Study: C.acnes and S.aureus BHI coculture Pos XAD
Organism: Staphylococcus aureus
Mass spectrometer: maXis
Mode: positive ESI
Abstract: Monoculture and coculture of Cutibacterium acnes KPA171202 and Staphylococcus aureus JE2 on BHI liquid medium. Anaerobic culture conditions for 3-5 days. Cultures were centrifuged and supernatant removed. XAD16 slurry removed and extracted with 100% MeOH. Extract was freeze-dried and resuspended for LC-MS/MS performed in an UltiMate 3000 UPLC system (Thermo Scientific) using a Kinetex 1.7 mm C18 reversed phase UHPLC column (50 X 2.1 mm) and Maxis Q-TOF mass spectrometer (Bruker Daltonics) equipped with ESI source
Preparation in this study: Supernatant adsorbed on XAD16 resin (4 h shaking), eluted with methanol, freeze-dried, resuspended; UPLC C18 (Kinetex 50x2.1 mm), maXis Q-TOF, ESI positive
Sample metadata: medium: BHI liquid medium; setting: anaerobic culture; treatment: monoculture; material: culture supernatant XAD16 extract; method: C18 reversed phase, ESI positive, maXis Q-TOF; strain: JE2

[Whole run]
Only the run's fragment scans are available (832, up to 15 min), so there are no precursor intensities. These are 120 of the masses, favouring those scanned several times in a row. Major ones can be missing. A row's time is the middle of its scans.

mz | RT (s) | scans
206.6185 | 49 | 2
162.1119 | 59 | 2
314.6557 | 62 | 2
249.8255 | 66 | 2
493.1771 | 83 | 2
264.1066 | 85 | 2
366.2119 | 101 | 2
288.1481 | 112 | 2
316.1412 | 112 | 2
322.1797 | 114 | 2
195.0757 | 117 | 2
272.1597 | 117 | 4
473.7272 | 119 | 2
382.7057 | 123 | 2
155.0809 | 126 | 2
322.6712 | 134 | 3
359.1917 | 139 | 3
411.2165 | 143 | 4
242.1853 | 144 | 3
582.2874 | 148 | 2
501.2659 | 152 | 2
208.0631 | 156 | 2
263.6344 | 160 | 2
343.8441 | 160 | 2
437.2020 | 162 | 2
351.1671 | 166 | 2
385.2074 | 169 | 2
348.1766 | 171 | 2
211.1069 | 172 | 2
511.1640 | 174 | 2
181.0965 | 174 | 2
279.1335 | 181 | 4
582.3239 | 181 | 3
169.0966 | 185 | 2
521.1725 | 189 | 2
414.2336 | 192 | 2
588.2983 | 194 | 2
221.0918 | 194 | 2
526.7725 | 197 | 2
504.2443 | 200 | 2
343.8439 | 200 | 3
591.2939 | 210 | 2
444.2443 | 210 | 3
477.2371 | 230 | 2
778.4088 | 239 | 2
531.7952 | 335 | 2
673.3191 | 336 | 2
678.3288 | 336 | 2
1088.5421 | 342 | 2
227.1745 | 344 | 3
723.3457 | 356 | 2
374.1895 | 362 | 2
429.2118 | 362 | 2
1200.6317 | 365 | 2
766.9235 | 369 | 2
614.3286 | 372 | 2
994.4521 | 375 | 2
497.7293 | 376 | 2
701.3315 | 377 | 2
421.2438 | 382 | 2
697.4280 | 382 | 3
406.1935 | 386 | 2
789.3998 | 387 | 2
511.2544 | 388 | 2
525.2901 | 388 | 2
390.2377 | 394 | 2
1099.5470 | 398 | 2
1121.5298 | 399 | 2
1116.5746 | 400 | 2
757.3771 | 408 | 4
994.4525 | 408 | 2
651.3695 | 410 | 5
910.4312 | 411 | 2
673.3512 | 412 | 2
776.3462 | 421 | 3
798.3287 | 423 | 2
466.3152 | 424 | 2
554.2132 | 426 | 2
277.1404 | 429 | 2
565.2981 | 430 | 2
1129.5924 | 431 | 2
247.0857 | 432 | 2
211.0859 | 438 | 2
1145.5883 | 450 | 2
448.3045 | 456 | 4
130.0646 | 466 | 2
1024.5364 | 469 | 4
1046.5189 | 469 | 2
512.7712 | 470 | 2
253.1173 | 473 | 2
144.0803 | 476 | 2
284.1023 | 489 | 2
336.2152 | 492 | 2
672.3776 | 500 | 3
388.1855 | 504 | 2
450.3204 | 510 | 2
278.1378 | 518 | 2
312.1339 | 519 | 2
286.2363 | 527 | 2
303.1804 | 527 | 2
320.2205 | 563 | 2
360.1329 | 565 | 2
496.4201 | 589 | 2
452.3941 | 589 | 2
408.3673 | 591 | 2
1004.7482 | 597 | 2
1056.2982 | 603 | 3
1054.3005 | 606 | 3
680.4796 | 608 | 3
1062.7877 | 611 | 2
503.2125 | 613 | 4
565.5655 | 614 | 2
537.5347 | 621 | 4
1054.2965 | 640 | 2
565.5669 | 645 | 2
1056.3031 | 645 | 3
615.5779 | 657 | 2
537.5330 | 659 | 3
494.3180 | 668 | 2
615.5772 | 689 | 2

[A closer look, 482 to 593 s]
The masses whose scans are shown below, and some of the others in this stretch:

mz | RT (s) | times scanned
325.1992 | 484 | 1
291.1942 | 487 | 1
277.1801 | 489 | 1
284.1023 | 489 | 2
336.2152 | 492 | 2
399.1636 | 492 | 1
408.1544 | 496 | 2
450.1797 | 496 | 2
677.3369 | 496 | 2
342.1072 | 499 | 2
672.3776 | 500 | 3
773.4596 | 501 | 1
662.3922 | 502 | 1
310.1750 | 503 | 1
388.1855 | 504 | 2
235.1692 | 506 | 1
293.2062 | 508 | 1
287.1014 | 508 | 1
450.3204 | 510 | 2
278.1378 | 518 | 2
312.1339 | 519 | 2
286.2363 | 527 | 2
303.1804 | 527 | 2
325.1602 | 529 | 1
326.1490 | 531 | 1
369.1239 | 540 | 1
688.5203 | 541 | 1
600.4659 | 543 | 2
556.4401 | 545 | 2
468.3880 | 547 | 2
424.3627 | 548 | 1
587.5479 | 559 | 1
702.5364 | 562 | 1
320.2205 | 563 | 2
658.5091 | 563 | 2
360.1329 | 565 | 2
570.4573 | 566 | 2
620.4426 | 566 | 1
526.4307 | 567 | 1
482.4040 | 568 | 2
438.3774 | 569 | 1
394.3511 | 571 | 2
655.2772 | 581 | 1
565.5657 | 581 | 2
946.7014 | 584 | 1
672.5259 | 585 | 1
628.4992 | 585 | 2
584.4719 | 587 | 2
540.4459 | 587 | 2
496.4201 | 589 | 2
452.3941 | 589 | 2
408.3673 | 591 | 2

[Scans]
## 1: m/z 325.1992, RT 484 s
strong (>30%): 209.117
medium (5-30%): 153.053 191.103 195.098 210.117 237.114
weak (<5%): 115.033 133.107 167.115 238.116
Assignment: Ion C18H29O5+, likely [M+H]+ of C18H28O5; structure open. This scan alone may not settle the call.
Fragment ions: 209.117 C12H17O3+

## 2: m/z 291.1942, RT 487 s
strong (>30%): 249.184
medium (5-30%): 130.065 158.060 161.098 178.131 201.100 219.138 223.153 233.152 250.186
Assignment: Ion C18H27O3+, likely [M+H]+ of C18H26O3; structure open. This scan alone may not settle the call.
Ranked candidates for C18H26O3 [M+H]+: Inocoterone acetate, CCC1=C2CCC3(C)C(OC(C)=O)CCC3C2CCC1=O (9%); COc1cc(C)c(OC(C)=O)c2c1C(C)CCC2C(C)C (7%); not listed (84%)
Fragment ions: 249.184 C16H25O2+ (loss of C2H2O); 233.152 C15H21O2+ (loss of C3H6O)

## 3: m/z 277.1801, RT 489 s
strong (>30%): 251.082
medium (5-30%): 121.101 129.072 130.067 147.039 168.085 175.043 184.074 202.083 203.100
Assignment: Best ion formula, uncertain: C17H25O3+. This scan alone may not settle the call. Much of the strong signal is not assigned to this ion.

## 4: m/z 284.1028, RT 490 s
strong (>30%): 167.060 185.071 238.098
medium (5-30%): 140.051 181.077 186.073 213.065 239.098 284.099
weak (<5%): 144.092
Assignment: Best ion formula, uncertain: C15H14N3O3+. This scan alone may not settle the call.
Fragment ions: 284.099 C15H14N3O3+ precursor; 213.065 C12H9N2O2+ (loss of C3H5NO); 185.071 C11H9N2O+ (loss of C4H5NO2); 167.060 C11H7N2+

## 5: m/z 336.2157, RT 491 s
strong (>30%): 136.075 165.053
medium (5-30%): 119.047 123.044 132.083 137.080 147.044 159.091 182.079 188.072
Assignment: [M+H]+ of C19H29NO4; a weak lead is C10:0 N-Acyl Tyrosine, CCCCCCCCCC(=O)NC(Cc1ccc(O)cc1)C(=O)O or something close to it. This scan alone may not settle the call.
Ranked candidates for C19H29NO4 [M+H]+: C10:0 N-Acyl Tyrosine, CCCCCCCCCC(=O)NC(Cc1ccc(O)cc1)C(=O)O (39%); not listed (61%)
Fragment ions: 182.079 C9H12NO3+; 147.044 C9H7O2+; 136.075 C8H10NO+; 123.044 C7H7O2+

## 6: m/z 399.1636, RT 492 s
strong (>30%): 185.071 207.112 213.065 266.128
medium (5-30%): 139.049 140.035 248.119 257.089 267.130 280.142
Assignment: Ion C20H23N4O5+, likely [M+H]+ of C20H22N4O5; structure open. This scan alone may not settle the call.
Ranked candidates for C20H22N4O5 [M+H]+: CC(C)C(NC(=O)c1cc2c(cn1)[nH]c1ccccc12)C(=O)NC(CO)C(=O)O (in silico) (17%); not listed (83%)
Fragment ions: 280.142 C17H18N3O+; 266.128 C16H16N3O+; 248.119 C18H16O+•; 213.065 C12H9N2O2+; 207.112 C11H15N2O2+; 185.071 C11H9N2O+; 139.049 C6H7N2O2+

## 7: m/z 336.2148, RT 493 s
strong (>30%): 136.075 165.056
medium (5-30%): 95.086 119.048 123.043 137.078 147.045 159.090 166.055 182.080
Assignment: [M+H]+, C19H29NO4, CCCCCCCCCC(=O)NC(Cc1ccc(O)cc1)C(=O)O, C10:0 N-Acyl Tyrosine [level 2]. Class: Organic acids and derivatives > Carboxylic acids and derivatives.
Fragment ions: 182.080 C9H12NO3+ (piece *NC(Cc1ccc(O)cc1)C(=O)O); 165.056 C12H7N+•; 136.075 C8H10NO+ tyrosine immonium; 123.043 C7H7O2+

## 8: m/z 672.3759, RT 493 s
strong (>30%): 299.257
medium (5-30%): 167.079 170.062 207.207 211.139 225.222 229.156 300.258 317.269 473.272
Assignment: Not annotated.

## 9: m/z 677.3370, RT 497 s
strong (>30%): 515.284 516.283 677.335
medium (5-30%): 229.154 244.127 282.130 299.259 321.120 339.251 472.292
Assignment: Ion C30H54NaO15+, likely [M+Na]+ of C30H54O15; structure open. This scan alone may not settle the call.
Fragment ions: 677.335 C30H54NaO15+ precursor; 515.284 C26H43O10+; 339.251 C20H35O4+; 229.154 C14H22NaO+

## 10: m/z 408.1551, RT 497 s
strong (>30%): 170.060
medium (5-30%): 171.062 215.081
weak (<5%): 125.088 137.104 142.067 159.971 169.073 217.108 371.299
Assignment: Ion C22H22N3O5+, likely [M+H]+ of C22H21N3O5; structure open.
Fragment ions: 215.081 C12H11N2O2+; 170.060 C11H8NO+

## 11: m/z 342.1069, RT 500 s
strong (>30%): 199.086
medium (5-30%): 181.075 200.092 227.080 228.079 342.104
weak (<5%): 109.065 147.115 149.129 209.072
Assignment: Ion C17H16N3O5+, likely [M+H]+ of C17H15N3O5; structure open.
Ranked candidates for C17H15N3O5 [M+H]+: Cc1nc(C(=O)NC(CC(=O)O)C(=O)O)cc2c1[nH]c1ccccc12 (in silico) (22%); not listed (78%)
Fragment ions: 342.104 C17H16N3O5+ precursor; 227.080 C13H11N2O2+; 199.086 C12H11N2O+; 181.075 C12H9N2+

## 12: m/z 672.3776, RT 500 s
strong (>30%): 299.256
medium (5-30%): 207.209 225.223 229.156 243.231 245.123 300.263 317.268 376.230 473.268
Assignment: Best ion formula, uncertain: C30H58NO15+. This ion alone may not settle the call.
Fragment ions: 376.230 C18H34NO7+; 317.268 C18H37O4+; 299.256 C18H35O3+; 243.231 C15H31O2+; 207.209 C15H27+

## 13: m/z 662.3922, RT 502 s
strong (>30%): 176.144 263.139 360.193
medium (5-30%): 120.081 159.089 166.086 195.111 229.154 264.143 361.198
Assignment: Best ion formula, uncertain: C37H52N5O6+.
Fragment ions: 263.139 C14H19N2O3+; 229.154 C11H21N2O3+; 166.086 C9H12NO2+

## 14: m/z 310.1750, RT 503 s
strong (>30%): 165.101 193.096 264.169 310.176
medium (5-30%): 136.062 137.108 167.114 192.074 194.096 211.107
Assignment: Ion C15H24N3O4+, likely [M+H]+ of C15H23N3O4; structure open. Likely class: Carboxylic acids and derivatives. This scan alone may not settle the call.
Fragment ions: 310.176 C15H24N3O4+ precursor; 264.169 C14H22N3O2+ (loss of CH2O2); 211.107 C10H15N2O3+ (loss of C5H9NO); 194.096 C14H12N+; 193.096 C10H13N2O2+; 165.101 C9H13N2O+; 137.108 C8H13N2+

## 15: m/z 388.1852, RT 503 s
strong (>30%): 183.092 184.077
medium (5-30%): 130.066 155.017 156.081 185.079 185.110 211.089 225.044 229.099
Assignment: Best ion formula, uncertain: C20H26N3O5+. This scan alone may not settle the call.

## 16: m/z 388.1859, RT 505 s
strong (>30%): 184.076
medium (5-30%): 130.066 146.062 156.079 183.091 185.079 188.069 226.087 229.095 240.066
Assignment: Fragments with one fitting formula: 156.079 C11H10N+.

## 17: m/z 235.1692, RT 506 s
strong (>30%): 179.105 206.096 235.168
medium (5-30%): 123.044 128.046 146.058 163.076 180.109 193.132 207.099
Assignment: [M+H]+ of C15H22O2, probably 3,5-Ditert-butyl-4-hydroxybenzaldehyde, CC(C)(C)c1cc(C=O)cc(C(C)(C)C)c1O.

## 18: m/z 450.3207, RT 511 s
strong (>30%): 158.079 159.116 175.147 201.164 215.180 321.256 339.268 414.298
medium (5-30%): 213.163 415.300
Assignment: [M+H]+ of C26H43NO5. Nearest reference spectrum Glycoursodeoxycholic acid, CC(CCC(=O)NCC(=O)O)C1CCC2C3C(O)CC4CC(O)CCC4(C)C3CCC12C; the fit is partial, so an isomer is as likely. The isomer glycodeoxycholic acid (CC(CCC(=O)NCC(=O)O)C1CCC2C3CCC4CC(O)CCC4(C)C3CC(O)C12C) fits about as well. Class: Lipids and lipid-like molecules > Steroids and steroid derivatives.
Fragment ions: 414.298 C26H40NO3+ (loss of 2 H2O); 339.268 C24H35O+; 321.256 C24H33+; 213.163 C16H21+; 201.164 C15H21+; 175.147 C13H19+; 159.116 C12H15+

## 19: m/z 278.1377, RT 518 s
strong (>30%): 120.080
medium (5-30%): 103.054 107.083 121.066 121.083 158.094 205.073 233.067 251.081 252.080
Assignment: Ion C15H20NO4+, likely [M+H]+ of C15H19NO4; structure open. Likely class: Carboxylic acids and derivatives.
Ranked candidates for C15H19NO4 [M+H]+: 2-(5-oxohexanoylamino)-3-phenylpropanoic acid, CC(=O)CCCC(=O)NC(Cc1ccccc1)C(=O)O (24%); CCCC(=O)CC(=O)NC(Cc1ccccc1)C(=O)O (in silico) (3%); not listed (73%)
Fragment ions: 120.080 C8H10N+; 103.054 C8H7+

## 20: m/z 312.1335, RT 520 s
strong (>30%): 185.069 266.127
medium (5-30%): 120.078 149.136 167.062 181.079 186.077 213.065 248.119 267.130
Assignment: Composition C17H18N3O3+; not identified further. This scan alone may not settle the call.

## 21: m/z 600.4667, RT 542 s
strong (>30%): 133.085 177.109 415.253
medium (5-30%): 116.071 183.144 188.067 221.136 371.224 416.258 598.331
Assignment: [M+NH4]+ of C30H62O10; a weak lead is Polidocanol, CCCCCCCCCCCCOCCOCCOCCOCCOCCOCCOCCOCCOCCO or something close to it. Likely class: Organooxygen compounds.
Fragment ions: 415.253 C18H39O10+; 133.085 C6H13O3+

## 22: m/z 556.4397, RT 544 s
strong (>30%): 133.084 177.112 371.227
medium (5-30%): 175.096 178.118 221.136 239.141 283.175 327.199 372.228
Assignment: [M+NH4]+ of C28H58O9; a weak lead is Octaethylene glycol monododecyl ether, CCCCCCCCCCCCOCCOCCOCCOCCOCCOCCOCCOCCO or something close to it. Likely class: Organooxygen compounds.
Fragment ions: 371.227 C16H35O9+; 327.199 C14H31O8+; 283.175 C12H27O7+; 239.141 C17H19O+; 221.136 C10H21O5+; 177.112 C8H17O4+; 175.096 C8H15O4+; 133.084 C6H13O3+

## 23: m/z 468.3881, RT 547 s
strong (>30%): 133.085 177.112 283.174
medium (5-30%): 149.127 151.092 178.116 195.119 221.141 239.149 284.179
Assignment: Best ion formula, uncertain: C24H54NO7+. This scan alone may not settle the call.
Ranked candidates for C24H50O7 [M+NH4]+: Hexaethylene glycol monododecyl ether, CCCCCCCCCCCCOCCOCCOCCOCCOCCOCCO (24%); CC(C)CC(C)CC(CC(C)C)OCCOCCOCCOCCOCCOCCO (3%); CC(C)CC(C)CC(OCCOCCOCCOCCOCCOCCO)C(C)(C)C (3%); not listed (70%)
Fragment ions: 283.174 C12H27O7+

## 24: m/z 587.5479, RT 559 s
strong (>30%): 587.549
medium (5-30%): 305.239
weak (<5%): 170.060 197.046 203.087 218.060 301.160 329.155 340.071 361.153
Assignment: Composition C36H72N2NaO2+; not identified further. This ion alone may not settle the call.

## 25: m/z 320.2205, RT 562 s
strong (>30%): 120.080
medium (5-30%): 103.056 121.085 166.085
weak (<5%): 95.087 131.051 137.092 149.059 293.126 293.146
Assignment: [M+H]+ of Phe-C10:0 (C19H29NO3); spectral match. CCCCCCCCCC(=O)NC(Cc1ccccc1)C(=O)O Regioisomers cannot be ruled out by MS2.
Fragment ions: 166.085 C9H12NO2+ (piece *NC(Cc1ccccc1)C(=O)O); 149.059 C9H9O2+ (piece *C(Cc1ccccc1)C(=O)O); 120.080 C8H10N+ phenylalanine immonium

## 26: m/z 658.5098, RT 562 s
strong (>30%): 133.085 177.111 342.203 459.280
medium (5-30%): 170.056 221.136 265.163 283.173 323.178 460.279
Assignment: Best ion formula, uncertain: C33H72NO11+. This scan alone may not settle the call.
Ranked candidates for C33H68O11 [M+NH4]+: C13-Alcohol-10-ethoxylate, CCCCCCCCCCCCCOCCOCCOCCOCCOCCOCCOCCOCCOCCOCCO (19%); not listed (81%)
Fragment ions: 459.280 C20H43O11+; 283.173 C12H27O7+; 265.163 C12H25O6+; 221.136 C10H21O5+; 177.111 C8H17O4+; 170.056 C8H10O4+•; 133.085 C6H13O3+

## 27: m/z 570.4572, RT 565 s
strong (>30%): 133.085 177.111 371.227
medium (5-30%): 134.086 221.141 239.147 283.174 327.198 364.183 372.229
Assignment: Ion C29H64NO9+, likely [M+NH4]+ of C29H60O9; structure open. Likely class: Organooxygen compounds.
Ranked candidates for C29H60O9 [M+NH4]+: CCCCCCCCCCCC(C)OCCOCCOCCOCCOCCOCCOCCOCCO (27%); CCCCCCCCCCCCCOCCOCCOCCOCCOCCOCCOCCOCCO (18%); not listed (55%)
Fragment ions: 371.227 C16H35O9+; 327.198 C14H31O8+; 283.174 C12H27O7+; 221.141 C13H19NO2+•; 177.111 C8H17O4+; 133.085 C6H13O3+

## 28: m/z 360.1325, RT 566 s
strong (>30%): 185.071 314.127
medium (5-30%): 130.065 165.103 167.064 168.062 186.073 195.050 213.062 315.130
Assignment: [M+H]+ of C21H17N3O3; best candidate, uncertain: O=C(NC(Cc1ccccc1)C(=O)O)c1nccc2c1[nH]c1ccccc12. Likely class: Carboxylic acids and derivatives. This scan alone may not settle the call.
Ranked candidates for C21H17N3O3 [M+H]+: O=C(NC(Cc1ccccc1)C(=O)O)c1nccc2c1[nH]c1ccccc12 (69%); not listed (31%)
Fragment ions: 314.127 C20H16N3O+ (loss of CH2O2); 185.071 C11H9N2O+; 130.065 C9H8N+

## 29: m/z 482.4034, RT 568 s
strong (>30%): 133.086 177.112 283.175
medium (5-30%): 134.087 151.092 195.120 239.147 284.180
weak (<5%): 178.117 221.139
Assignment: Ion C25H56NO7+, likely [M+NH4]+ of C25H52O7; structure open. Likely class: Organooxygen compounds.
Ranked candidates for C25H52O7 [M+NH4]+: CCCCCCCCCCCCCOCCOCCOCCOCCOCCOCCO (24%); CCCCCCCCCCCC(C)OCCOCCOCCOCCOCCOCCO (in silico) (8%); not listed (68%)
Fragment ions: 283.175 C12H27O7+; 239.147 C10H23O6+

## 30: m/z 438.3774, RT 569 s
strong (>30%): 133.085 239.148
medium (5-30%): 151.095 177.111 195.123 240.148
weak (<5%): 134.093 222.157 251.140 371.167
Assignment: Ion C23H52NO6+, likely [M+NH4]+ of C23H48O6; structure open. Likely class: Organooxygen compounds.
Ranked candidates for C23H48O6 [M+NH4]+: 2-[2-[2-[2-(2-tridecoxyethoxy)ethoxy]ethoxy]ethoxy]ethanol, CCCCCCCCCCCCCOCCOCCOCCOCCOCCO (13%); CCCCCCCCCCCC(C)OCCOCCOCCOCCOCCO (in silico) (12%); not listed (75%)
Fragment ions: 239.148 C10H23O6+; 151.095 C6H15O4+

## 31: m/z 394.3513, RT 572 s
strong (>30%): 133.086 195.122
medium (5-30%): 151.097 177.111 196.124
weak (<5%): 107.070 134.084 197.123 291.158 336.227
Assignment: Ion C21H48NO5+, likely [M+NH4]+ of C21H44O5; structure open. Likely class: Organooxygen compounds.
Ranked candidates for C21H44O5 [M+NH4]+: 2-[2-[2-(2-tridecoxyethoxy)ethoxy]ethoxy]ethanol, CCCCCCCCCCCCCOCCOCCOCCOCCO (43%); 2-[2-[2-(2-tridecan-7-yloxyethoxy)ethoxy]ethoxy]ethanol, CCCCCCC(CCCCCC)OCCOCCOCCOCCO (3%); CCCCCCCCCCCC(C)OCCOCCOCCOCCO (in silico) (3%); not listed (51%)
Fragment ions: 195.122 C8H19O5+; 107.070 C4H11O3+

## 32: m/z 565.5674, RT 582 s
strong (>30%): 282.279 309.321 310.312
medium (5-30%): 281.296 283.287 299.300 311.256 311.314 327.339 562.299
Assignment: Composition C36H73N2O2+; not identified further. This scan alone may not settle the call.

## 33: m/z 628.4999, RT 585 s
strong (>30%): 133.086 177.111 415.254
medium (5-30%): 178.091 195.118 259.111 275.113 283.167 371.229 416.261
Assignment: Best ion formula, uncertain: C32H70NO10+. This scan alone may not settle the call.
Ranked candidates for C32H66O10 [M+NH4]+: CCCCCCCCCCCCCCOCCOCCOCCOCCOCCOCCOCCOCCOCCO (27%); CC(C)(C)OCCCCCCCCCCCCOCCOCCOCCOCCOCCOCCOCCOCCO (3%); not listed (70%)
Fragment ions: 415.254 C18H39O10+; 283.167 C19H23O2+; 177.111 C8H17O4+; 133.086 C6H13O3+

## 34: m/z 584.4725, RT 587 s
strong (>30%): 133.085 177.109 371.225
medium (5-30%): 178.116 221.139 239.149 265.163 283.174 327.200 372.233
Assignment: Best ion formula, uncertain: C30H66NO9+. This scan alone may not settle the call.
Ranked candidates for C30H62O9 [M+NH4]+: CCCCCCCCCCCCCCOCCOCCOCCOCCOCCOCCOCCOCCO (27%); not listed (73%)
Fragment ions: 371.225 C16H35O9+; 327.200 C14H31O8+; 283.174 C12H27O7+; 265.163 C12H25O6+; 239.149 C10H23O6+; 133.085 C6H13O3+

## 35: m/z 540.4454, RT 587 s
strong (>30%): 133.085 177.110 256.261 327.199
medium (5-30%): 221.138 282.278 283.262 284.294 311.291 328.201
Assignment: Best ion formula, uncertain: C28H62NO8+.
Fragment ions: 327.199 C14H31O8+; 284.294 C18H38NO+; 283.262 C18H35O2+; 282.278 C18H36NO+

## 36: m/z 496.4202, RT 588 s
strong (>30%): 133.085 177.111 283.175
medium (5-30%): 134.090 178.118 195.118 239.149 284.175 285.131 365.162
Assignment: Ion C26H58NO7+, likely [M+NH4]+ of C26H54O7; structure open. Likely class: Organooxygen compounds.
Ranked candidates for C26H54O7 [M+NH4]+: 3,6,9,12,15,18-Hexaoxadotriacontan-1-ol, CCCCCCCCCCCCCCOCCOCCOCCOCCOCCOCCO (43%); CCCCCCCCCCCCC(C)OCCOCCOCCOCCOCCOCCO (in silico) (7%); not listed (50%)
Fragment ions: 283.175 C12H27O7+

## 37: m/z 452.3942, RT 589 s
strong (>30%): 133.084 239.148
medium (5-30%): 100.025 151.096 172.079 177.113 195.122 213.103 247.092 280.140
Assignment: Ion C24H54NO6+, likely [M+NH4]+ of C24H50O6; structure open.
Ranked candidates for C24H50O6 [M+NH4]+: CCCCCCCCCCCCCCOCCOCCOCCOCCOCCO (13%); CCCCCCCCCCCCC(C)OCCOCCOCCOCCOCCO (in silico) (9%); not listed (78%)
Fragment ions: 239.148 C10H23O6+; 195.122 C8H19O5+; 151.096 C6H15O4+

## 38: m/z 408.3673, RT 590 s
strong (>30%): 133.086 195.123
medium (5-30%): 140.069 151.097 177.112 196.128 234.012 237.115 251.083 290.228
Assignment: Best ion formula, uncertain: C22H50NO5+. This scan alone may not settle the call.

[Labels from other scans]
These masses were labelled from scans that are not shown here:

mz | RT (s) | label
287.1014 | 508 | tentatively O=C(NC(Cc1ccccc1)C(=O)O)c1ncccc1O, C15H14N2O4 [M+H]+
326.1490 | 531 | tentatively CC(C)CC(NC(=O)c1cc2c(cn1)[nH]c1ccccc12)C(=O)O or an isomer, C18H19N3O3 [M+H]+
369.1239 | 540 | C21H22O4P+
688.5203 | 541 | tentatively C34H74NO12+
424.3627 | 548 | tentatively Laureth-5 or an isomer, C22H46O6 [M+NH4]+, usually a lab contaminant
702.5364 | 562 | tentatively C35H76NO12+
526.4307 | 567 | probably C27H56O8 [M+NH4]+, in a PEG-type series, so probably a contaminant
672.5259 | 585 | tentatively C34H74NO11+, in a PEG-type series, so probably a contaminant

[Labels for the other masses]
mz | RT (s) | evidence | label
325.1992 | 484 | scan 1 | probably C18H28O5 [M+H]+
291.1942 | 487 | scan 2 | probably C18H26O3 [M+H]+
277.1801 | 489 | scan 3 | tentatively C17H25O3+ (the spectrum may be mixed)
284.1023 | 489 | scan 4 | tentatively C15H14N3O3+
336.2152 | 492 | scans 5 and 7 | putatively C10:0 N-Acyl Tyrosine, C19H29NO4 [M+H]+
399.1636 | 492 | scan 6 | probably C20H22N4O5 [M+H]+
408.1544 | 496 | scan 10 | probably C22H21N3O5 [M+H]+
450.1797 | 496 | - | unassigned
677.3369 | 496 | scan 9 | probably C30H54O15 [M+Na]+
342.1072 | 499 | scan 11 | probably C17H15N3O5 [M+H]+
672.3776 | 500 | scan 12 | tentatively C30H58NO15+
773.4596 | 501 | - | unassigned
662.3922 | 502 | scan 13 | tentatively C37H52N5O6+
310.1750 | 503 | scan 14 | probably C15H23N3O4 [M+H]+
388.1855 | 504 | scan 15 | tentatively C20H26N3O5+
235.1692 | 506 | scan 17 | likely 3,5-Ditert-butyl-4-hydroxybenzaldehyde, C15H22O2 [M+H]+, usually a lab contaminant
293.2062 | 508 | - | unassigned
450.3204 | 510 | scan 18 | tentatively Glycoursodeoxycholic acid or an isomer, C26H43NO5 [M+H]+
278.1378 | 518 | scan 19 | probably C15H19NO4 [M+H]+
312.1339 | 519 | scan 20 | probably C17H18N3O3+
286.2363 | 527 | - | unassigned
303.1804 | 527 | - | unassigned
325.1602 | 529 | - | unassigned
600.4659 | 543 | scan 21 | tentatively Polidocanol or an isomer, C30H62O10 [M+NH4]+, usually a lab contaminant
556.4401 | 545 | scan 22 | tentatively Octaethylene glycol monododecyl ether or an isomer, C28H58O9 [M+NH4]+, usually a lab contaminant
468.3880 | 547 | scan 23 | tentatively C24H54NO7+
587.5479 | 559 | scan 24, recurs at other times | probably C36H72N2NaO2+ (perhaps background, or a peak's tail)
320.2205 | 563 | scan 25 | putatively Phe-C10:0, C19H29NO3 [M+H]+
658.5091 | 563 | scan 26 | tentatively C33H72NO11+
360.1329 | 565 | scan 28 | tentatively O=C(NC(Cc1ccccc1)C(=O)O)c1nccc2c1[nH]c1ccccc12, C21H17N3O3 [M+H]+
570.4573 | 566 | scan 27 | probably C29H60O9 [M+NH4]+, in a PEG-type series, so probably a contaminant
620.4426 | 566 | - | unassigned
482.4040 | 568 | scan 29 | probably C25H52O7 [M+NH4]+, in a PEG-type series, so probably a contaminant
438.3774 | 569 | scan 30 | probably C23H48O6 [M+NH4]+, in a PEG-type series, so probably a contaminant
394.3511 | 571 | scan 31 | probably C21H44O5 [M+NH4]+, in a PEG-type series, so probably a contaminant
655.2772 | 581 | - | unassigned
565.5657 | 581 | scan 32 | probably C36H73N2O2+
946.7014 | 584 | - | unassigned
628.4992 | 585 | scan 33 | tentatively C32H70NO10+, in a PEG-type series, so probably a contaminant
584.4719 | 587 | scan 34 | tentatively C30H66NO9+, in a PEG-type series, so probably a contaminant
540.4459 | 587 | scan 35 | tentatively C28H62NO8+, in a PEG-type series, so probably a contaminant
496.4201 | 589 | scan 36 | probably C26H54O7 [M+NH4]+, in a PEG-type series, so probably a contaminant
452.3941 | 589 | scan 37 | probably C24H50O6 [M+NH4]+, in a PEG-type series, so probably a contaminant
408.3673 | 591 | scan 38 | tentatively C22H50NO5+, in a PEG-type series, so probably a contaminant